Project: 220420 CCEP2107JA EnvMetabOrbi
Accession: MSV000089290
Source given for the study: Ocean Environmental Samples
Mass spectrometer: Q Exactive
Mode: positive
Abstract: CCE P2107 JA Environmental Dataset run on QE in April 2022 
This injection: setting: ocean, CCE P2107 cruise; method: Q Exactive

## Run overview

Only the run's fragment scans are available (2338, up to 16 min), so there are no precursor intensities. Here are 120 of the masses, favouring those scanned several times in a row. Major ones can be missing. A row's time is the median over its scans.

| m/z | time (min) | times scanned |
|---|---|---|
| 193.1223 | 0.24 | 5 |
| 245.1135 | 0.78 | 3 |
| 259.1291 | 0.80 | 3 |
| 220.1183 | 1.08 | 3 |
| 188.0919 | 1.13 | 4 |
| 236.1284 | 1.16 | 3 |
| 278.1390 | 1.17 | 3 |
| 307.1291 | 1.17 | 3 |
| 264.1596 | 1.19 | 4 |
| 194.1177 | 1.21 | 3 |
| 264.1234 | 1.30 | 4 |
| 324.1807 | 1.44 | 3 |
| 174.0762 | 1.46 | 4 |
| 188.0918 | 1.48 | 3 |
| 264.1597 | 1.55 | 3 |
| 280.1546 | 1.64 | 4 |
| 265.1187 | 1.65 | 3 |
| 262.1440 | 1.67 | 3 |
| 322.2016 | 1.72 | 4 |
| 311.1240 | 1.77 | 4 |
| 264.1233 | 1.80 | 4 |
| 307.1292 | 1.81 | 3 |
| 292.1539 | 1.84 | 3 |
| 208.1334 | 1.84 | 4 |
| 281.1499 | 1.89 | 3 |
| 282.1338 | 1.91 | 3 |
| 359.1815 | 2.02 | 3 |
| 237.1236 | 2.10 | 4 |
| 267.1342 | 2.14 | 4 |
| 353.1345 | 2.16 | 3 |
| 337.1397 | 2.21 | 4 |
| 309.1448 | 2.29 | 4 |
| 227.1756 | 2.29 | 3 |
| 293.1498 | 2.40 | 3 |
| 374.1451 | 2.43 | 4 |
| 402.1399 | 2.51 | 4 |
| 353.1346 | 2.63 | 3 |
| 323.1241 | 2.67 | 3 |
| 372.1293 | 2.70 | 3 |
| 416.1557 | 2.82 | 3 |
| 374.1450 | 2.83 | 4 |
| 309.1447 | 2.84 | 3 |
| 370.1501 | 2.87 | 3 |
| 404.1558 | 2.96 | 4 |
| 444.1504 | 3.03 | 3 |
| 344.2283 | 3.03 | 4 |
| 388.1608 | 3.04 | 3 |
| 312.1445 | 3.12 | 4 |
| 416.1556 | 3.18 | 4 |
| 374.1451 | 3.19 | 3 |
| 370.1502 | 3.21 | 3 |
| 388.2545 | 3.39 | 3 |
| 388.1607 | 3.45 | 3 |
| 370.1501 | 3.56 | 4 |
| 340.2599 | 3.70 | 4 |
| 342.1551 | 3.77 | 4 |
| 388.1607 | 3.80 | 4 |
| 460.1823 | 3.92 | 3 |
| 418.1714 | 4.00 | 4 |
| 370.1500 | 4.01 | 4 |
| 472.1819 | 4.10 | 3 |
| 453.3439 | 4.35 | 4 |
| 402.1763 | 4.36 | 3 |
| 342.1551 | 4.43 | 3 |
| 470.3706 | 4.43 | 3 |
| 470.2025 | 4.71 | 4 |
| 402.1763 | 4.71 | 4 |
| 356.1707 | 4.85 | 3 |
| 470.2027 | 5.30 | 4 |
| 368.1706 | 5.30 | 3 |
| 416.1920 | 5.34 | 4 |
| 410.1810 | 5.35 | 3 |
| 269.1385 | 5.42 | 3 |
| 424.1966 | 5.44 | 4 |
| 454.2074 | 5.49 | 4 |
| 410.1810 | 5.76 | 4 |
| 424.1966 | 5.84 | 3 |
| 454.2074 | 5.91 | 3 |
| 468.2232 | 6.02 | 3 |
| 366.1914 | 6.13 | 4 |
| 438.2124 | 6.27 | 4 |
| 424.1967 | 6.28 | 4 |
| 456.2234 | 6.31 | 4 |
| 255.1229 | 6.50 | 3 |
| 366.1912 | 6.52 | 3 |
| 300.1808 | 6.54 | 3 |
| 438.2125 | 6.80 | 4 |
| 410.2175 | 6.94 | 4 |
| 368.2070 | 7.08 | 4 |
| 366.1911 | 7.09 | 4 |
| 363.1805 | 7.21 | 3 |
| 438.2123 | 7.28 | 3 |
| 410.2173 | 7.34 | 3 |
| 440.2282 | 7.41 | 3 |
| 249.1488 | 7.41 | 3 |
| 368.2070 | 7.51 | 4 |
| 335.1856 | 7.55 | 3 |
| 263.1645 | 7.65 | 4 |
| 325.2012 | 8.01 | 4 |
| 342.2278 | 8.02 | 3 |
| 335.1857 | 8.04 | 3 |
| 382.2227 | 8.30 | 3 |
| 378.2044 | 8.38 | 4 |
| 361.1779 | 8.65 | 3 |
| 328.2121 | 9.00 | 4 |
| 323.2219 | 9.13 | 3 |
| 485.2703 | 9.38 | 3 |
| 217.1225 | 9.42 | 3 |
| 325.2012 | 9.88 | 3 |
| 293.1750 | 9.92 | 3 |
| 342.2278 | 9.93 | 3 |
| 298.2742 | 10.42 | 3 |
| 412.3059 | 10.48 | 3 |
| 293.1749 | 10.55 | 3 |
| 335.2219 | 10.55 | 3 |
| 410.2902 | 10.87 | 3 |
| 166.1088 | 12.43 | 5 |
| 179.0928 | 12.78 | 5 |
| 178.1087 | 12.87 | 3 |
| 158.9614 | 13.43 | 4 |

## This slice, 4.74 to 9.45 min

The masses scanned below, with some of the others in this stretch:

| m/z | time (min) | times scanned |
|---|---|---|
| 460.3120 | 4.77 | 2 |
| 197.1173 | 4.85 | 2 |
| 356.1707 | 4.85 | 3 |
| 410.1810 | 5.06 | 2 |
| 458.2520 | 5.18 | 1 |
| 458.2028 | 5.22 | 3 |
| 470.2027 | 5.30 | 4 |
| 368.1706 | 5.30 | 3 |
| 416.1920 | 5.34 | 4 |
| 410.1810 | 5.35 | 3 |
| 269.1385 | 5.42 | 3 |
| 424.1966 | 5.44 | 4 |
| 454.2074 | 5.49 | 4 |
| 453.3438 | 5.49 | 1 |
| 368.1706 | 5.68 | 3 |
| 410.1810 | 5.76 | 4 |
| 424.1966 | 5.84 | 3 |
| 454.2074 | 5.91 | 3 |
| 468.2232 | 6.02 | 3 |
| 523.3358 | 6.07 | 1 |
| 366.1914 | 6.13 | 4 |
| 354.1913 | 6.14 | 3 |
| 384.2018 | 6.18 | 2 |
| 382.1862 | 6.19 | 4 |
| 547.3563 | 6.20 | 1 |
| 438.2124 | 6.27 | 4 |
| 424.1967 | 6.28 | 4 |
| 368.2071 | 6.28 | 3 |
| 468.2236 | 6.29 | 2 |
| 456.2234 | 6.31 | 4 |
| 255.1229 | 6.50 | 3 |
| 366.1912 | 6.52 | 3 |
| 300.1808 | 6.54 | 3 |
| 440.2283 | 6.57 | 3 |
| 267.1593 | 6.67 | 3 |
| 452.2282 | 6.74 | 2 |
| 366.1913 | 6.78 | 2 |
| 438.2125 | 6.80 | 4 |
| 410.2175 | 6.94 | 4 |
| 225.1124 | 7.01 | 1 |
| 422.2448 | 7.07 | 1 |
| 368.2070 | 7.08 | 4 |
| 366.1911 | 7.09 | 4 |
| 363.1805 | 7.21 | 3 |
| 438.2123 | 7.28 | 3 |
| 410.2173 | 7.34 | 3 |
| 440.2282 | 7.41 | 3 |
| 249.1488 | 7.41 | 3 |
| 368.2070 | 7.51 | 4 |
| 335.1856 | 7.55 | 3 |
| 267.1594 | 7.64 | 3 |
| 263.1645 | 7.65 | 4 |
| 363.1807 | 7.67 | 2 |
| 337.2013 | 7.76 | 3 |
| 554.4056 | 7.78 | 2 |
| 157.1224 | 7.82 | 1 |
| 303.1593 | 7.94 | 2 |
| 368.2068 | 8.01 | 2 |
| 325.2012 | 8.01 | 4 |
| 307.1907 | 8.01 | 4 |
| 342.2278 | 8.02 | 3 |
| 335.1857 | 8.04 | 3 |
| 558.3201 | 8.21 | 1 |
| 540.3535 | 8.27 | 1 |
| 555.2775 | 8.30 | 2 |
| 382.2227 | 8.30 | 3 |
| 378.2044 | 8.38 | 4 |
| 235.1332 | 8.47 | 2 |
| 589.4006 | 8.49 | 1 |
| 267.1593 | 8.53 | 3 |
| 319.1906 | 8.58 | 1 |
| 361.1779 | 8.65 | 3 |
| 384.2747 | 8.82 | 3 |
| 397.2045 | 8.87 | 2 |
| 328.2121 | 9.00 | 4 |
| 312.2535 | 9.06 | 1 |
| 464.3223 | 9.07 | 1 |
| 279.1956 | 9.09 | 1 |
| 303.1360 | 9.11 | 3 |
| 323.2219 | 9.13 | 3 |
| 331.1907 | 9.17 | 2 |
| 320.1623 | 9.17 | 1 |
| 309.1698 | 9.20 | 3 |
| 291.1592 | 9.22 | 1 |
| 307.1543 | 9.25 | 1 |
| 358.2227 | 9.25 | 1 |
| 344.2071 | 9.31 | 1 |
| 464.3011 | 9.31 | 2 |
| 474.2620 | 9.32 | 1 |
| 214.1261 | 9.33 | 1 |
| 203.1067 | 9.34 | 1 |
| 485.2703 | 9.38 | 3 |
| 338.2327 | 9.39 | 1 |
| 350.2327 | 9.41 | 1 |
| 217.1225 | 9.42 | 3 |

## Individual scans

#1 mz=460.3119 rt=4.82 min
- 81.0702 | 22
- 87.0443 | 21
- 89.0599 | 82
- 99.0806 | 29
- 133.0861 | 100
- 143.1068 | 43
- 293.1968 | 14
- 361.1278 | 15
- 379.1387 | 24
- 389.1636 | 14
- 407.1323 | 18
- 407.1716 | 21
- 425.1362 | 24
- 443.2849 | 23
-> C20H46NO10+; most likely C20H42O10 as [M+NH4]+. No structure assigned. A better scan would help confirm this.
Peak assignments: 81.0702 = C6H9+; 87.0443 = C4H7O2+; 89.0599 = C4H9O2+; 99.0806 = C6H11O+; 133.0861 = C6H13O3+; 143.1068 = C8H15O2+; 443.2849 = C20H43O10+

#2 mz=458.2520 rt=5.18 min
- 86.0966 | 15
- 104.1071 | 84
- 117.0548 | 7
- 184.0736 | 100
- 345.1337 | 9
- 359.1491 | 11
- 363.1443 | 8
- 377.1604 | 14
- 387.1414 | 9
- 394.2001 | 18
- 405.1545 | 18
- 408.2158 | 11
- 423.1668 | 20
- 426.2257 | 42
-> Losses from the precursor: CH4O to 426.2257. Fragments with one fitting formula: 117.0548 C5H9O3+, 104.1071 C5H14NO+, 86.0966 C5H12N+. Possible markers: 104.1071 (choline).

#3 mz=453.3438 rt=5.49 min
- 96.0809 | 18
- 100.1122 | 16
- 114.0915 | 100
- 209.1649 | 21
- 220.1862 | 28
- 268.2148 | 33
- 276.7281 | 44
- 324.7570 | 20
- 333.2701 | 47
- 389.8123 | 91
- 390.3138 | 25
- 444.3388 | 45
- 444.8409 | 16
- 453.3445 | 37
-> C24H45N4O4+; most likely C24H44N4O4 as [M+H]+. No structure assigned. Some main peaks are unassigned, so the spectrum may be mixed.

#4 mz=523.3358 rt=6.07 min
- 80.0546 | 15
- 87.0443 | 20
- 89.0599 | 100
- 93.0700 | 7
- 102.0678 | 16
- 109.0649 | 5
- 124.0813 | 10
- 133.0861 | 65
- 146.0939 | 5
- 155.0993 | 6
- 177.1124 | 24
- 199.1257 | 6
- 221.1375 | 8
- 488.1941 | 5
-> Fragments with one fitting formula: 133.0861 C6H13O3+, 109.0649 C7H9O+, 93.0700 C7H9+, 89.0599 C4H9O2+, 87.0443 C4H7O2+. Possible markers: 133.0861 (polyethylene glycol unit), 89.0599 (polyethylene glycol unit).

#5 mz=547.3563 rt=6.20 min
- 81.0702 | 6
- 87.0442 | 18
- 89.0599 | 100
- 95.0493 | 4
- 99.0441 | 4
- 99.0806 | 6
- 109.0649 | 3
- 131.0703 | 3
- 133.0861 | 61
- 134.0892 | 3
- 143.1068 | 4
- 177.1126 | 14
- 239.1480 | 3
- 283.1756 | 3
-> Fragments with one fitting formula: 133.0861 C6H13O3+, 99.0806 C6H11O+, 89.0599 C4H9O2+, 87.0442 C4H7O2+, 81.0702 C6H9+. Possible markers: 133.0861 (polyethylene glycol unit), 89.0599 (polyethylene glycol unit).

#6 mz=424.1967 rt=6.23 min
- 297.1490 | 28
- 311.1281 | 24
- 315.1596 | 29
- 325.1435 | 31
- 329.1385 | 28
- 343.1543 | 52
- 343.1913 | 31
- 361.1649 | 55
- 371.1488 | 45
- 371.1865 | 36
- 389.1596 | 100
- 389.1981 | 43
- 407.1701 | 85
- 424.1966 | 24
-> C21H30NO8+; most likely C21H26O8 as [M+NH4]+. No structure assigned.
Peak assignments: 297.1490 = C19H21O3+; 311.1281 = C19H19O4+; 315.1596 = C19H23O4+; 325.1435 = C20H21O4+; 329.1385 = C19H21O5+; 343.1543 = C20H23O5+; 361.1649 = C20H25O6+; 371.1488 = C21H23O6+; 389.1596 = C21H25O7+; 407.1701 = C21H27O8+; 424.1966 = C21H30NO8+ precursor

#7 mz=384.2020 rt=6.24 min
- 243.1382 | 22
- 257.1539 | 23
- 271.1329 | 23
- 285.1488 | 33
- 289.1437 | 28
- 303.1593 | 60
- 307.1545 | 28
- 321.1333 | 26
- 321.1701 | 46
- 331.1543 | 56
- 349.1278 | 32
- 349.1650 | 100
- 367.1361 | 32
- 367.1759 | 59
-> C19H30NO7+; most likely C19H26O7 as [M+NH4]+. No structure assigned.
Peak assignments: 243.1382 = C16H19O2+; 257.1539 = C17H21O2+; 271.1329 = C17H19O3+; 285.1488 = C18H21O3+; 289.1437 = C17H21O4+; 303.1593 = C18H23O4+; 307.1545 = C17H23O5+; 321.1333 = C17H21O6+; 321.1701 = C18H25O5+; 331.1543 = C19H23O5+; 349.1650 = C19H25O6+; 367.1759 = C19H27O7+

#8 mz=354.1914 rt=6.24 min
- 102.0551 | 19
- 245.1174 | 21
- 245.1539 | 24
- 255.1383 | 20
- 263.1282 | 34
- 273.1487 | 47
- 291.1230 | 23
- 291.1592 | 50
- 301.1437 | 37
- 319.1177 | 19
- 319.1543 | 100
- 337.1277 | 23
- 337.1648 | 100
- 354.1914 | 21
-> The ion is C18H28NO6+.
Peak assignments: 245.1174 = C15H17O3+; 245.1539 = C16H21O2+; 255.1383 = C17H19O2+; 263.1282 = C15H19O4+; 273.1487 = C17H21O3+; 291.1230 = C16H19O5+; 291.1592 = C17H23O4+; 301.1437 = C18H21O4+; 319.1543 = C18H23O5+; 337.1648 = C18H25O6+; 354.1914 = C18H28NO6+ precursor

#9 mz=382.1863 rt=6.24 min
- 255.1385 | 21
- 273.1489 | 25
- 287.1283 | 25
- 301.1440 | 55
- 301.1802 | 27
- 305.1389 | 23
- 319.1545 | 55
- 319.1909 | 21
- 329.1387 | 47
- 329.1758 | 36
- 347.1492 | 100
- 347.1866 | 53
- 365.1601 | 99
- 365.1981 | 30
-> C19H28NO7+; most likely C19H24O7 as [M+NH4]+. No structure assigned.
Peak assignments: 255.1385 = C17H19O2+; 273.1489 = C17H21O3+; 287.1283 = C17H19O4+; 301.1440 = C18H21O4+; 305.1389 = C17H21O5+; 319.1545 = C18H23O5+; 329.1387 = C19H21O5+; 347.1492 = C19H23O6+; 365.1601 = C19H25O7+

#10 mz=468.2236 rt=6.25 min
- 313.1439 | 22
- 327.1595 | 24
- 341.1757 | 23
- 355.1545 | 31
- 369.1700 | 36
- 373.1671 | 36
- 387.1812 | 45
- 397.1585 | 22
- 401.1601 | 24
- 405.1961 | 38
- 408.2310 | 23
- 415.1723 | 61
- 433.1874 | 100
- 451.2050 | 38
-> C23H34NO9+; most likely C23H30O9 as [M+NH4]+. No structure assigned.
Peak assignments: 327.1595 = C20H23O4+; 341.1757 = C21H25O4+; 355.1545 = C21H23O5+; 369.1700 = C22H25O5+; 387.1812 = C22H27O6+; 401.1601 = C22H25O7+; 433.1874 = C23H29O8+

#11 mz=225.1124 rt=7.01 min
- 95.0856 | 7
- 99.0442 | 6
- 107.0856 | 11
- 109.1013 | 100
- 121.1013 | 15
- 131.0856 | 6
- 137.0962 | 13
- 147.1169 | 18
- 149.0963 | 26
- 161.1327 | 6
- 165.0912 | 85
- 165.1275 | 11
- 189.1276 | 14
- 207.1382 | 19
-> C12H17O4+; most likely C12H16O4 as [M+H]+. No structure assigned.
Peak assignments: 95.0856 = C7H11+; 99.0442 = C5H7O2+; 107.0856 = C8H11+; 109.1013 = C8H13+; 121.1013 = C9H13+; 131.0856 = C10H11+; 137.0962 = C9H13O+; 147.1169 = C11H15+; 149.0963 = C10H13O+; 165.0912 = C10H13O2+
Ranked candidates for C12H16O4 [M+H]+: COC(=O)C12CCC(C)(C(=O)C1=O)C2(C)C 0.24; CC(=O)OC1CC2C(=O)C(=O)C1(C)C2(C)C 0.24; methyl 5-methyl-2,6-dioxobicyclo[3.3.1]nonane-1-carboxylate, COC(=O)C12CCC(=O)C(C)(CCC1=O)C2 0.12; C=C(C)C1(C(=O)OC)CCC(=O)C(C)C1=O 0.09; none of these 0.31

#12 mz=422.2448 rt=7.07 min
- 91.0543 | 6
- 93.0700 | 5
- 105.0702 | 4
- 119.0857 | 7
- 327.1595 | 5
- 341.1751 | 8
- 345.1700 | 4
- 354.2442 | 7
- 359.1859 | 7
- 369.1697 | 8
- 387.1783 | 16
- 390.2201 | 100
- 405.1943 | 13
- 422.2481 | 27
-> Fragments with one fitting formula: 119.0857 C9H11+, 91.0543 C7H7+.

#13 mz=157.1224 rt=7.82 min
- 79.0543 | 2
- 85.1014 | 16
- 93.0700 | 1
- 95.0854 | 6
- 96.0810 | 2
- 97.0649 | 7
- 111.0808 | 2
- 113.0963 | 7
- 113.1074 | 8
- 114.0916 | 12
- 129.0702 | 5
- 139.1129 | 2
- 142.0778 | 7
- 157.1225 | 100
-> C9H17O2+; most likely C9H16O2 as [M+H]+. No structure assigned.
Peak assignments: 79.0543 = C6H7+; 85.1014 = C6H13+; 93.0700 = C7H9+; 95.0854 = C7H11+; 97.0649 = C6H9O+; 111.0808 = C7H11O+; 113.0963 = C7H13O+; 157.1225 = C9H17O2+ precursor

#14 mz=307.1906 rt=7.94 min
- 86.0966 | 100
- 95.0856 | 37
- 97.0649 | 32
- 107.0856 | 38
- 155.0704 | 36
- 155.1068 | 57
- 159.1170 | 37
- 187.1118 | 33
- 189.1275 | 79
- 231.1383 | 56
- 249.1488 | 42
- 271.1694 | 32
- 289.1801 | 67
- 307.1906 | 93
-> Losses from the precursor: H2O to 289.1801, 2 H2O to 271.1694. Fragments with one fitting formula: 159.1170 C12H15+, 155.1068 C9H15O2+, 155.0704 C8H11O3+, 107.0856 C8H11+, 97.0649 C6H9O+, 95.0856 C7H11+, 86.0966 C5H12N+. Possible markers: 86.0966 (leucine or isoleucine immonium).

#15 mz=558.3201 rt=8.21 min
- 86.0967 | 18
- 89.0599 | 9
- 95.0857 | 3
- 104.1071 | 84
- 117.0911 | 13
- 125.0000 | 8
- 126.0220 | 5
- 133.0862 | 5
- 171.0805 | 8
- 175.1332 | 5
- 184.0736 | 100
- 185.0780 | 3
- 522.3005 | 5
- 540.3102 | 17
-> Tentatively the lipid LPC 20:5;O (C28H48NO8P, [M+H]+).
Peak assignments: 86.0967 = C5H12N+; 104.1071 = C5H14NO+; 117.0911 = C6H13O2+; 125.0000 = C2H6O4P+; 171.0805 = C12H11O+; 175.1332 = C9H19O3+; 184.0736 = C5H15NO4P+; 540.3102 = C28H47NO7P+

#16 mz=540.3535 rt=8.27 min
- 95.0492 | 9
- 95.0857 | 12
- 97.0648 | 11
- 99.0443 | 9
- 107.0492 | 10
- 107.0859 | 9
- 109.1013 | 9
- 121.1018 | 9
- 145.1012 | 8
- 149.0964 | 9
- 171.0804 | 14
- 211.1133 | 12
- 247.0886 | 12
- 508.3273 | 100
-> Ion formula probably C29H50NO8+.
Peak assignments: 95.0492 = C6H7O+; 95.0857 = C7H11+; 97.0648 = C6H9O+; 99.0443 = C5H7O2+; 107.0492 = C7H7O+; 107.0859 = C8H11+; 109.1013 = C8H13+; 121.1018 = C9H13+; 145.1012 = C11H13+; 149.0964 = C10H13O+; 171.0804 = C12H11O+; 508.3273 = C28H46NO7+
Ranked candidates for C29H46O8 [M+NH4]+: CCC(O)C(C)C1OC1CC(C)C=CC=C(C)C1OC(=O)CC(O)CCC(OC(C)=O)C(O)C=CC1C 0.12; CCC(O)C(C)C1OC1CC(C)C=CC=C(C)C1OC(=O)CC(O)CCC(O)C(OC(C)=O)C=CC1C 0.07; CCC(O)C(C)C1OC1CC(C)C=CC=C(C)C1CC=CC(OC(C)=O)C(C)(O)CCC(O)CC(=O)O1 0.05; CCC(O)CC1OC1CC(C)C=CC=C(C)C1OC(=O)CC(O)CCC(C)(O)C(OC(C)=O)C=CC1C 0.04; CCC(O)C(C)C1OC1CC(C)C=CC=C(C)C1CC=CC(O)(OC(C)=O)C(C)CCC(O)CC(=O)O1 0.04; none of these 0.68

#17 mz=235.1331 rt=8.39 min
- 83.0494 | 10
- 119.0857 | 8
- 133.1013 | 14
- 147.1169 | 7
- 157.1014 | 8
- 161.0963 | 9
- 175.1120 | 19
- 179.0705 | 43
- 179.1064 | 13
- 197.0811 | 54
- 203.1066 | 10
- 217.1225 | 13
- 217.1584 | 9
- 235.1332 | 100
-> C14H19O3+; most likely C14H18O3 as [M+H]+. No structure assigned.
Peak assignments: 83.0494 = C5H7O+; 119.0857 = C9H11+; 133.1013 = C10H13+; 147.1169 = C11H15+; 157.1014 = C12H13+; 161.0963 = C11H13O+; 175.1120 = C12H15O+; 179.0705 = C10H11O3+; 179.1064 = C11H15O2+; 203.1066 = C13H15O2+; 217.1225 = C14H17O2+; 235.1332 = C14H19O3+ precursor

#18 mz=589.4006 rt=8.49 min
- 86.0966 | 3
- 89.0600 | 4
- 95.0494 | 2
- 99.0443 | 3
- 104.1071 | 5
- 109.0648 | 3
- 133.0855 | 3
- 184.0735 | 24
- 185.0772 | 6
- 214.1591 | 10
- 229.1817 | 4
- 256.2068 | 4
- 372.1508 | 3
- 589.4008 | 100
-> Fragments with one fitting formula: 109.0648 C7H9O+, 104.1071 C5H14NO+, 99.0443 C5H7O2+, 95.0494 C6H7O+, 89.0600 C4H9O2+, 86.0966 C5H12N+. Possible markers: 104.1071 (choline), 89.0600 (polyethylene glycol unit).

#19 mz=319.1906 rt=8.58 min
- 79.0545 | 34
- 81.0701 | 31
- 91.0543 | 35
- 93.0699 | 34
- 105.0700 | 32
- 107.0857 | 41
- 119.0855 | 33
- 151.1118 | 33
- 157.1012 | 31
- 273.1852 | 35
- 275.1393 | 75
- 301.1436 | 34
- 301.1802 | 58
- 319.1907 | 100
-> The ion is C19H27O4+.
Peak assignments: 79.0545 = C6H7+; 81.0701 = C6H9+; 91.0543 = C7H7+; 93.0699 = C7H9+; 105.0700 = C8H9+; 107.0857 = C8H11+; 119.0855 = C9H11+; 151.1118 = C10H15O+; 157.1012 = C12H13+; 273.1852 = C18H25O2+; 301.1802 = C19H25O3+; 319.1907 = C19H27O4+ precursor

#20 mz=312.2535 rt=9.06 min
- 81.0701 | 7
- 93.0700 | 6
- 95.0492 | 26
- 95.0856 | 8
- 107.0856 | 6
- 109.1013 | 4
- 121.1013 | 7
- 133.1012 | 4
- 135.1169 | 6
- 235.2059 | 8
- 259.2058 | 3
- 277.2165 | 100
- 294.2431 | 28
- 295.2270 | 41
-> The ion is C18H34NO3+.
Peak assignments: 81.0701 = C6H9+; 93.0700 = C7H9+; 95.0492 = C6H7O+; 95.0856 = C7H11+; 107.0856 = C8H11+; 109.1013 = C8H13+; 121.1013 = C9H13+; 133.1012 = C10H13+; 135.1169 = C10H15+; 235.2059 = C16H27O+; 277.2165 = C18H29O2+; 294.2431 = C18H32NO2+; 295.2270 = C18H31O3+

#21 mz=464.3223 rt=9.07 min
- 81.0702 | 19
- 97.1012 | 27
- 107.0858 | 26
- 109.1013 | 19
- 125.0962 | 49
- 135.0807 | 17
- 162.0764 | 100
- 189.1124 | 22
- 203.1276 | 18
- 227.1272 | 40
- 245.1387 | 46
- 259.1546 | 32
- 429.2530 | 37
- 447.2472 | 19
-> Ion formula probably C23H46NO8+.
Peak assignments: 81.0702 = C6H9+; 97.1012 = C7H13+; 107.0858 = C8H11+; 109.1013 = C8H13+; 125.0962 = C8H13O+; 135.0807 = C9H11O+; 162.0764 = C6H12NO4+; 189.1124 = C9H17O4+; 203.1276 = C10H19O4+; 227.1272 = C12H19O4+; 245.1387 = C12H21O5+; 259.1546 = C13H23O5+

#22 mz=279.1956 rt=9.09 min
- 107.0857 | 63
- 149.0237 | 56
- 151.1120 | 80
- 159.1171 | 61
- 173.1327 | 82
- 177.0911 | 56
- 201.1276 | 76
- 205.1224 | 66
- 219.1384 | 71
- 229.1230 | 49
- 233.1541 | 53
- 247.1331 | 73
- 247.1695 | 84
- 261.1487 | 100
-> The ion is C17H27O3+.
Peak assignments: 107.0857 = C8H11+; 151.1120 = C10H15O+; 159.1171 = C12H15+; 173.1327 = C13H17+; 177.0911 = C11H13O2+; 201.1276 = C14H17O+; 205.1224 = C13H17O2+; 219.1384 = C14H19O2+; 233.1541 = C15H21O2+; 247.1695 = C16H23O2+

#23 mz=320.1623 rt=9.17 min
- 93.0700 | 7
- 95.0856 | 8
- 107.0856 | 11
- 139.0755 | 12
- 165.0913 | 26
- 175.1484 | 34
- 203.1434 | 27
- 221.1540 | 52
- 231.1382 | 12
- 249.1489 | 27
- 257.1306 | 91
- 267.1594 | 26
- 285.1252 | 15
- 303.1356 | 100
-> The ion is C15H27ClNO4+.
Peak assignments: 93.0700 = C7H9+; 95.0856 = C7H11+; 107.0856 = C8H11+; 139.0755 = C8H11O2+; 165.0913 = C10H13O2+; 175.1484 = C13H19+; 203.1434 = C14H19O+; 221.1540 = C14H21O2+; 257.1306 = C14H22ClO2+; 285.1252 = C15H22ClO3+; 303.1356 = C15H24ClO4+

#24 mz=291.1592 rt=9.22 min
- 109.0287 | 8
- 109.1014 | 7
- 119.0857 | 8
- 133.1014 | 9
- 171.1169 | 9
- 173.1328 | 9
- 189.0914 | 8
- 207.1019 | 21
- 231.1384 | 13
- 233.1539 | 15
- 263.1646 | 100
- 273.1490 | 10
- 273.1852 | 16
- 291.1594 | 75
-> The ion is C17H23O4+.
Peak assignments: 109.0287 = C6H5O2+; 109.1014 = C8H13+; 119.0857 = C9H11+; 133.1014 = C10H13+; 171.1169 = C13H15+; 173.1328 = C13H17+; 189.0914 = C12H13O2+; 207.1019 = C12H15O3+; 231.1384 = C15H19O2+; 233.1539 = C15H21O2+; 263.1646 = C16H23O3+; 273.1490 = C17H21O3+; 291.1594 = C17H23O4+ precursor

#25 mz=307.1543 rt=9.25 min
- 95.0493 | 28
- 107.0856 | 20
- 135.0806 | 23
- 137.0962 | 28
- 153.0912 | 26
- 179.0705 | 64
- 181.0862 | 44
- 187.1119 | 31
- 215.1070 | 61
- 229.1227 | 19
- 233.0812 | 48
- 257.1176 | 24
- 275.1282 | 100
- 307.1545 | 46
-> C17H23O5+; most likely C17H22O5 as [M+H]+. No structure assigned.
Peak assignments: 95.0493 = C6H7O+; 107.0856 = C8H11+; 135.0806 = C9H11O+; 137.0962 = C9H13O+; 153.0912 = C9H13O2+; 179.0705 = C10H11O3+; 181.0862 = C10H13O3+; 187.1119 = C13H15O+; 215.1070 = C14H15O2+; 229.1227 = C15H17O2+; 233.0812 = C13H13O4+; 257.1176 = C16H17O3+; 275.1282 = C16H19O4+; 307.1545 = C17H23O5+ precursor

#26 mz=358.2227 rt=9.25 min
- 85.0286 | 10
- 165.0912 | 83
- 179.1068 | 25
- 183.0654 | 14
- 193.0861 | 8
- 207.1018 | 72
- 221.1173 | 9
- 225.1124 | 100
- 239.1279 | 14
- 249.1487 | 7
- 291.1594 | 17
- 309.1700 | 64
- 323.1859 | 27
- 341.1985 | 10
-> C18H32NO6+; most likely C18H28O6 as [M+NH4]+. No structure assigned.
Peak assignments: 85.0286 = C4H5O2+; 165.0912 = C10H13O2+; 179.1068 = C11H15O2+; 183.0654 = C9H11O4+; 193.0861 = C11H13O3+; 225.1124 = C12H17O4+; 239.1279 = C13H19O4+; 249.1487 = C15H21O3+; 291.1594 = C17H23O4+; 309.1700 = C17H25O5+; 323.1859 = C18H27O5+

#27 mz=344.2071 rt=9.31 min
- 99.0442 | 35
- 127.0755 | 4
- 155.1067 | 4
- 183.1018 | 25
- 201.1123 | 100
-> The ion is C17H30NO6+.
Peak assignments: 99.0442 = C5H7O2+; 183.1018 = C10H15O3+; 201.1123 = C10H17O4+

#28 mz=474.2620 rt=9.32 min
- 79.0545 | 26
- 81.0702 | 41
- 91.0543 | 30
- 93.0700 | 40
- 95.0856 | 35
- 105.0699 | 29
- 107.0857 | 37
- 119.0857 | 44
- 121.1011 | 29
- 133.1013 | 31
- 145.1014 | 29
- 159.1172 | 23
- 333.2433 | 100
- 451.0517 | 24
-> Level 3: LPE 18:4 | C23H40NO7P | [M+H]+.
Peak assignments: 79.0545 = C6H7+; 81.0702 = C6H9+; 91.0543 = C7H7+; 93.0700 = C7H9+; 95.0856 = C7H11+; 105.0699 = C8H9+; 107.0857 = C8H11+; 119.0857 = C9H11+; 121.1011 = C9H13+; 133.1013 = C10H13+; 145.1014 = C11H13+; 159.1172 = C12H15+; 333.2433 = C21H33O3+

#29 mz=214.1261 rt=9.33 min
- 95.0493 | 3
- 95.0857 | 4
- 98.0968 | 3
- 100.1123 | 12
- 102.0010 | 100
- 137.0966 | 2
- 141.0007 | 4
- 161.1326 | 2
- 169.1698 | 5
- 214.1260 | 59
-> Octhilinone, CCCCCCCCn1sccc1=O; C11H19NOS, [M+H]+. No standard was run.
Peak assignments: 100.1123 = C6H14N+; 102.0010 = C3H4NOS+; 214.1260 = C11H20NOS+ precursor
Ranked candidates for C11H19NOS [M+H]+: Octhilinone, CCCCCCCCn1sccc1=O 0.91; none of these 0.09

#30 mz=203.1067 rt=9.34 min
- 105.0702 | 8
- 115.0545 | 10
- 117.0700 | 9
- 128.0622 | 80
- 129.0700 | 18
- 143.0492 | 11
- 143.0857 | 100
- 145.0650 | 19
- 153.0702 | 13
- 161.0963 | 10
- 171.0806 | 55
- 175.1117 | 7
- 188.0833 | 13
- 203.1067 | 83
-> The ion is C13H15O2+.
Peak assignments: 105.0702 = C8H9+; 115.0545 = C9H7+; 117.0700 = C9H9+; 128.0622 = C10H8+•; 129.0700 = C10H9+; 143.0492 = C10H7O+; 143.0857 = C11H11+; 145.0650 = C10H9O+; 153.0702 = C12H9+; 161.0963 = C11H13O+; 171.0806 = C12H11O+; 175.1117 = C12H15O+; 188.0833 = C12H12O2+•; 203.1067 = C13H15O2+ precursor

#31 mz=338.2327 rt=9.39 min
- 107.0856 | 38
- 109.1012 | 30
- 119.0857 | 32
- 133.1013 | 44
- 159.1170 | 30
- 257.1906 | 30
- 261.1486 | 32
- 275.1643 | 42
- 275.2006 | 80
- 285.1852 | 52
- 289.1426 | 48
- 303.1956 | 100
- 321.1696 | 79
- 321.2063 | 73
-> C19H32NO4+; most likely C19H28O4 as [M+NH4]+. No structure assigned.
Peak assignments: 107.0856 = C8H11+; 109.1012 = C8H13+; 119.0857 = C9H11+; 133.1013 = C10H13+; 159.1170 = C12H15+; 257.1906 = C18H25O+; 261.1486 = C16H21O3+; 275.1643 = C17H23O3+; 275.2006 = C18H27O2+; 285.1852 = C19H25O2+; 303.1956 = C19H27O3+; 321.2063 = C19H29O4+

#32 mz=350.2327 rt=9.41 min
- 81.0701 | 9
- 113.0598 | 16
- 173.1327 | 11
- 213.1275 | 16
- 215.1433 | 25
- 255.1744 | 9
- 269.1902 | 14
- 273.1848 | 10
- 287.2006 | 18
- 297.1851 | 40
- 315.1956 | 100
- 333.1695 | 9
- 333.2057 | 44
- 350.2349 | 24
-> C20H32NO4+; most likely C20H28O4 as [M+NH4]+. No structure assigned.
Peak assignments: 81.0701 = C6H9+; 113.0598 = C6H9O2+; 173.1327 = C13H17+; 215.1433 = C15H19O+; 255.1744 = C18H23O+; 269.1902 = C19H25O+; 273.1848 = C18H25O2+; 287.2006 = C19H27O2+; 297.1851 = C20H25O2+; 315.1956 = C20H27O3+; 333.2057 = C20H29O4+; 350.2349 = C20H32NO4+ precursor

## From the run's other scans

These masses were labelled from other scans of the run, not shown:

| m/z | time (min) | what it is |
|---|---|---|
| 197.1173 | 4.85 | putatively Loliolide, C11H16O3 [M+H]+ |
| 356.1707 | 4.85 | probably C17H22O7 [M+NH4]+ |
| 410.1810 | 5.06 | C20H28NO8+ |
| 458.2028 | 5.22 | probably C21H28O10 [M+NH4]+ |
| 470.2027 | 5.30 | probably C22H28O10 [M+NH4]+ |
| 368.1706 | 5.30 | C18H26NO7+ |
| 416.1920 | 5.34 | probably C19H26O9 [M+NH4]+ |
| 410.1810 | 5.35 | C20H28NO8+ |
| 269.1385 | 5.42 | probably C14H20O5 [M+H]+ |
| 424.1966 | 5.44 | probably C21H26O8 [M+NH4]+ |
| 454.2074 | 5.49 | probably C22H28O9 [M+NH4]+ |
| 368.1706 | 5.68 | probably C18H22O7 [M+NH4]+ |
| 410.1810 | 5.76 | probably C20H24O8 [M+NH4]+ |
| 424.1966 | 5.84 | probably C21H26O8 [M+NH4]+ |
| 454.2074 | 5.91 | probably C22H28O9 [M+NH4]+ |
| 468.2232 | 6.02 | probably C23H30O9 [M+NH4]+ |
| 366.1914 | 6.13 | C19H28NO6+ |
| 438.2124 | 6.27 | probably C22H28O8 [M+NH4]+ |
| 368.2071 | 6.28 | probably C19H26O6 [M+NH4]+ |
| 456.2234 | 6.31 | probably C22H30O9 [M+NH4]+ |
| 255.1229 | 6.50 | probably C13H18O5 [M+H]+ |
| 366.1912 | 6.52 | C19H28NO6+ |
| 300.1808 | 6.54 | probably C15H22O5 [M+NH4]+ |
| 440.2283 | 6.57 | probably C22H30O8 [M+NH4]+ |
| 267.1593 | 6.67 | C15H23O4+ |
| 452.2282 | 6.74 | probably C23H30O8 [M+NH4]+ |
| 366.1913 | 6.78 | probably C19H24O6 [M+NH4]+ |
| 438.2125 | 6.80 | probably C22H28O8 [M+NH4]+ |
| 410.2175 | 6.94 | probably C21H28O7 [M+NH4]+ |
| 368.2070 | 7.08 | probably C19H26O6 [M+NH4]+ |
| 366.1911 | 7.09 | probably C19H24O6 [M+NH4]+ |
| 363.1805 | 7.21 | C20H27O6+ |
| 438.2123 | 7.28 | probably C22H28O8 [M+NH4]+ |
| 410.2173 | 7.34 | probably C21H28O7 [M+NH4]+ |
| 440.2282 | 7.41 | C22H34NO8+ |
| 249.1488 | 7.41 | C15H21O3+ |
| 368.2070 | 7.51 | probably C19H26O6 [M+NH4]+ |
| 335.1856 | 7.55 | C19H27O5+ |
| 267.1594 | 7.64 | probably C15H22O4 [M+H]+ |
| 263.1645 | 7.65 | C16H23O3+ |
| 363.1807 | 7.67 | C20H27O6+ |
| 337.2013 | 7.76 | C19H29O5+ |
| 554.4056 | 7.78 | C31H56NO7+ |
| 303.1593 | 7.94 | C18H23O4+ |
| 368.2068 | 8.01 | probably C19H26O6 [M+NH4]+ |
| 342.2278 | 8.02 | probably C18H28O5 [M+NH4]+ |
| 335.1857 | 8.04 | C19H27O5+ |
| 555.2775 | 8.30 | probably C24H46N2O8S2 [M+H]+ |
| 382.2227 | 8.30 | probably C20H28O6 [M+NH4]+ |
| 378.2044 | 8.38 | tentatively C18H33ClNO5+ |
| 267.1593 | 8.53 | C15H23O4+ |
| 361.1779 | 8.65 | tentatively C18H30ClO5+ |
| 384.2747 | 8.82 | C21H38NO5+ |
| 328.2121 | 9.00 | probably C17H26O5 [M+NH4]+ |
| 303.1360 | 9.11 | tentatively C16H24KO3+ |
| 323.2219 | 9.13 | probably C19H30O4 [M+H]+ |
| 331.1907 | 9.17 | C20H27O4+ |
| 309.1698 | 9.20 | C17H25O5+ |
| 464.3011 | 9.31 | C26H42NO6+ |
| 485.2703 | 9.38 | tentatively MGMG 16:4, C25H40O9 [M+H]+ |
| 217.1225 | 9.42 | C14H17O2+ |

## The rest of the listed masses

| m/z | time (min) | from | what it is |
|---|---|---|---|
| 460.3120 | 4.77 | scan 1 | probably C20H42O10 [M+NH4]+, in a PEG-type series, so probably a contaminant |
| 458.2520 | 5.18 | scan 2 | unlabelled |
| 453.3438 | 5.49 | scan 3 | probably C24H44N4O4 [M+H]+ (the spectrum may be mixed) |
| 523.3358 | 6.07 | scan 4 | unlabelled |
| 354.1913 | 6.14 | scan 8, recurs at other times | C18H28NO6+ (perhaps background, or a peak's tail) |
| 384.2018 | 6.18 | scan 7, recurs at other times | probably C19H26O7 [M+NH4]+ (perhaps background, or a peak's tail) |
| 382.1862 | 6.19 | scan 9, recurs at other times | probably C19H24O7 [M+NH4]+ (perhaps background, or a peak's tail) |
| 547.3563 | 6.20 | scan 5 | unlabelled |
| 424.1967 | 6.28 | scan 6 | probably C21H26O8 [M+NH4]+ |
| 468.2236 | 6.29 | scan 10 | probably C23H30O9 [M+NH4]+ |
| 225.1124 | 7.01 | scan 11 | probably C12H16O4 [M+H]+ |
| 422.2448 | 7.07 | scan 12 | unlabelled |
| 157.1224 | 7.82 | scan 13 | probably C9H16O2 [M+H]+ |
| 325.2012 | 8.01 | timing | probably [M+H]+ of the molecule that gives 342.2278 (C18H28O5) |
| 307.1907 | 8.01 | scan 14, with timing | probably [M+H-H2O]+ of the molecule that gives 342.2278 (C18H28O5) |
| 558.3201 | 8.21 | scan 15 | tentatively LPC 20:5;O, C28H48NO8P [M+H]+ |
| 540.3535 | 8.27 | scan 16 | tentatively C29H50NO8+ |
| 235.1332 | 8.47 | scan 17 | probably C14H18O3 [M+H]+ |
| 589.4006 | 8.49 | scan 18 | unlabelled |
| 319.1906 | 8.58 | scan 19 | C19H27O4+ |
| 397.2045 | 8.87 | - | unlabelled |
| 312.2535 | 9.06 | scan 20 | C18H34NO3+ |
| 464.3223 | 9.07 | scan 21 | tentatively C23H46NO8+ |
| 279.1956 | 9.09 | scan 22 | C17H27O3+ |
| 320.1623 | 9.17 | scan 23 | C15H27ClNO4+ |
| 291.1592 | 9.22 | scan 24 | C17H23O4+ |
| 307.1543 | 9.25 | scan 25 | probably C17H22O5 [M+H]+ |
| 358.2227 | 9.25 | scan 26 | probably C18H28O6 [M+NH4]+ |
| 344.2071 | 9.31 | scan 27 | C17H30NO6+ |
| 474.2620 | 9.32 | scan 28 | LPE 18:4, C23H40NO7P [M+H]+ |
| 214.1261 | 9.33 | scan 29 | Octhilinone, C11H19NOS [M+H]+, usually a lab contaminant |
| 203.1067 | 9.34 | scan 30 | C13H15O2+ |
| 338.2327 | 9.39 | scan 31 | probably C19H28O4 [M+NH4]+ |
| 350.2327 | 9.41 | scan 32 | probably C20H28O4 [M+NH4]+ |

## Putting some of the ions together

- At 8.02 min, 3 masses probably come from one molecule, C18H28O5: 342.2278 [M+NH4]+, 325.2012 [M+H]+ and 307.1907 [M+H-H2O]+.